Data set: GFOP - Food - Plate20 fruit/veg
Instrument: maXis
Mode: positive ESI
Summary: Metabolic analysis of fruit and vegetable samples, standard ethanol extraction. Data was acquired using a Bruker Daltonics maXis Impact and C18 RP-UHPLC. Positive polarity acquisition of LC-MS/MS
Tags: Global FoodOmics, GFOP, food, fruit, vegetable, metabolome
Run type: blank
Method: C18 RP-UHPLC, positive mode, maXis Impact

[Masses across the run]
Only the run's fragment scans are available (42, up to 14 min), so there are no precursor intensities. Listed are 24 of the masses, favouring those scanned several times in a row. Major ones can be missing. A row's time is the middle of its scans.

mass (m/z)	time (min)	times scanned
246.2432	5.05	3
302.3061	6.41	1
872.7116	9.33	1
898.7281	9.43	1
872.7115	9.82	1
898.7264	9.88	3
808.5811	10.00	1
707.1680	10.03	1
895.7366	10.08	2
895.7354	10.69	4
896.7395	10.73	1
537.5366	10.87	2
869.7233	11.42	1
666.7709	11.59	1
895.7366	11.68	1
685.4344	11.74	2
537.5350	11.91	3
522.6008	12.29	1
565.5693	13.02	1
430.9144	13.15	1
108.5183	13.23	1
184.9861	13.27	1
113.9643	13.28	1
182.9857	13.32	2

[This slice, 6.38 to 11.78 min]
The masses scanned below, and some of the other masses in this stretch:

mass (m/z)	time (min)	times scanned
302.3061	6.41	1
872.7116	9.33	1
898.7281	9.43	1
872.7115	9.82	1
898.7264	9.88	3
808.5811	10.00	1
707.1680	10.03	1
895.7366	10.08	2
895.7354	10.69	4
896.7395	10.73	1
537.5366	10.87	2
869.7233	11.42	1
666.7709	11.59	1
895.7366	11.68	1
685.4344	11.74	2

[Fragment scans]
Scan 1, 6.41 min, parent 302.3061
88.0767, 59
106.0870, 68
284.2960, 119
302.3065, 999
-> Composition C18H40NO2+; not identified further.
Assigned peaks: m/z 302.3065 C18H40NO2+ (precursor) | m/z 284.2960 C18H38NO+ loss of H2O

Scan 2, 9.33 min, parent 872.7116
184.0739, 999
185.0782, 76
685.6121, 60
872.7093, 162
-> Level 3: PC 42:1 | C50H98NO8P | [M+H]+.
Assigned peaks: m/z 872.7093 C50H99NO8P+ (precursor) | m/z 184.0739 C5H15NO4P+

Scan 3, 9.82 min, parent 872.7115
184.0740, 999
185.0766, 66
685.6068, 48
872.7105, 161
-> Level 3: PC 42:1 | C50H98NO8P | [M+H]+. Sum composition; the individual chains are not resolved.
Assigned peaks: m/z 872.7105 C50H99NO8P+ (precursor) | m/z 184.0740 C5H15NO4P+

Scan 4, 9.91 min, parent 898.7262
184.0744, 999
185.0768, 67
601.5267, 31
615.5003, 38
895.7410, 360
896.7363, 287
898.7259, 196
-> [M+H]+ of PC 44:2, C52H100NO8P (rule-based lipid annotation). Only the total of carbons and double bonds is known.

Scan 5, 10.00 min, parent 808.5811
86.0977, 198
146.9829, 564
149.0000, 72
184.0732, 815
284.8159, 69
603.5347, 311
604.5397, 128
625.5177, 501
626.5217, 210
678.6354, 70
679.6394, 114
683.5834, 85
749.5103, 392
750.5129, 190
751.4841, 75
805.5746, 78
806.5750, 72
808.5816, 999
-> Level 4: C44H84NO8P | [M+Na]+.
Assigned peaks: m/z 749.5103 C41H75NaO8P+ loss of C3H9N | m/z 678.6354 C43H84NO4+ | m/z 146.9829 C2H5NaO4P+

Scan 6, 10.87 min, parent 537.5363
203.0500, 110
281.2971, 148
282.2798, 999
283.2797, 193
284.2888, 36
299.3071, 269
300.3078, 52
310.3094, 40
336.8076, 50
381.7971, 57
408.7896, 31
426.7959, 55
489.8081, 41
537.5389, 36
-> [M+H]+ of C34H68N2O2; a weak lead is N-[2-(hexadecanoylamino)ethyl]hexadecanamide, CCCCCCCCCCCCCCCC(=O)NCCNC(=O)CCCCCCCCCCCCCCC or something close to it.
Assigned peaks: m/z 537.5389 C34H69N2O2+ (precursor) | m/z 299.3071 C18H39N2O+ | m/z 282.2798 C18H36NO+ | m/z 281.2971 C18H37N2+

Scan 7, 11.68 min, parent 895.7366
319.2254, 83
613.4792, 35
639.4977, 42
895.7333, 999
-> Ion formula probably C55H100NaO7+.
Assigned peaks: m/z 895.7333 C55H100NaO7+ (precursor) | m/z 639.4977 C39H68NaO5+

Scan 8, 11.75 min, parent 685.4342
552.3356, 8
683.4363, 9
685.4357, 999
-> Composition C42H63NaO4P+; not identified further. This ion alone may not settle the call.

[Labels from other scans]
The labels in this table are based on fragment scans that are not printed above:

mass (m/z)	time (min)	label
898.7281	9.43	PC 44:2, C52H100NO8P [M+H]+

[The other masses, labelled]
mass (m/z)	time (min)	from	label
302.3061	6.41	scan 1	C18H40NO2+
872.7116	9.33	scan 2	PC 42:1, C50H98NO8P [M+H]+
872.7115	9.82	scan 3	PC 42:1, C50H98NO8P [M+H]+
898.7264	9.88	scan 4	PC 44:2, C52H100NO8P [M+H]+
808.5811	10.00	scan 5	probably C44H84NO8P [M+Na]+
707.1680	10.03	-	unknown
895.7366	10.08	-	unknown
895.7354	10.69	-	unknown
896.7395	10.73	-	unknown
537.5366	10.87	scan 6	tentatively N-[2-(hexadecanoylamino)ethyl]hexadecanamide or an isomer, C34H68N2O2 [M+H]+, usually a lab contaminant
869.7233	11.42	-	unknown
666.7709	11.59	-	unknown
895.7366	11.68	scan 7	tentatively C55H100NaO7+
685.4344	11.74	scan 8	probably C42H63NaO4P+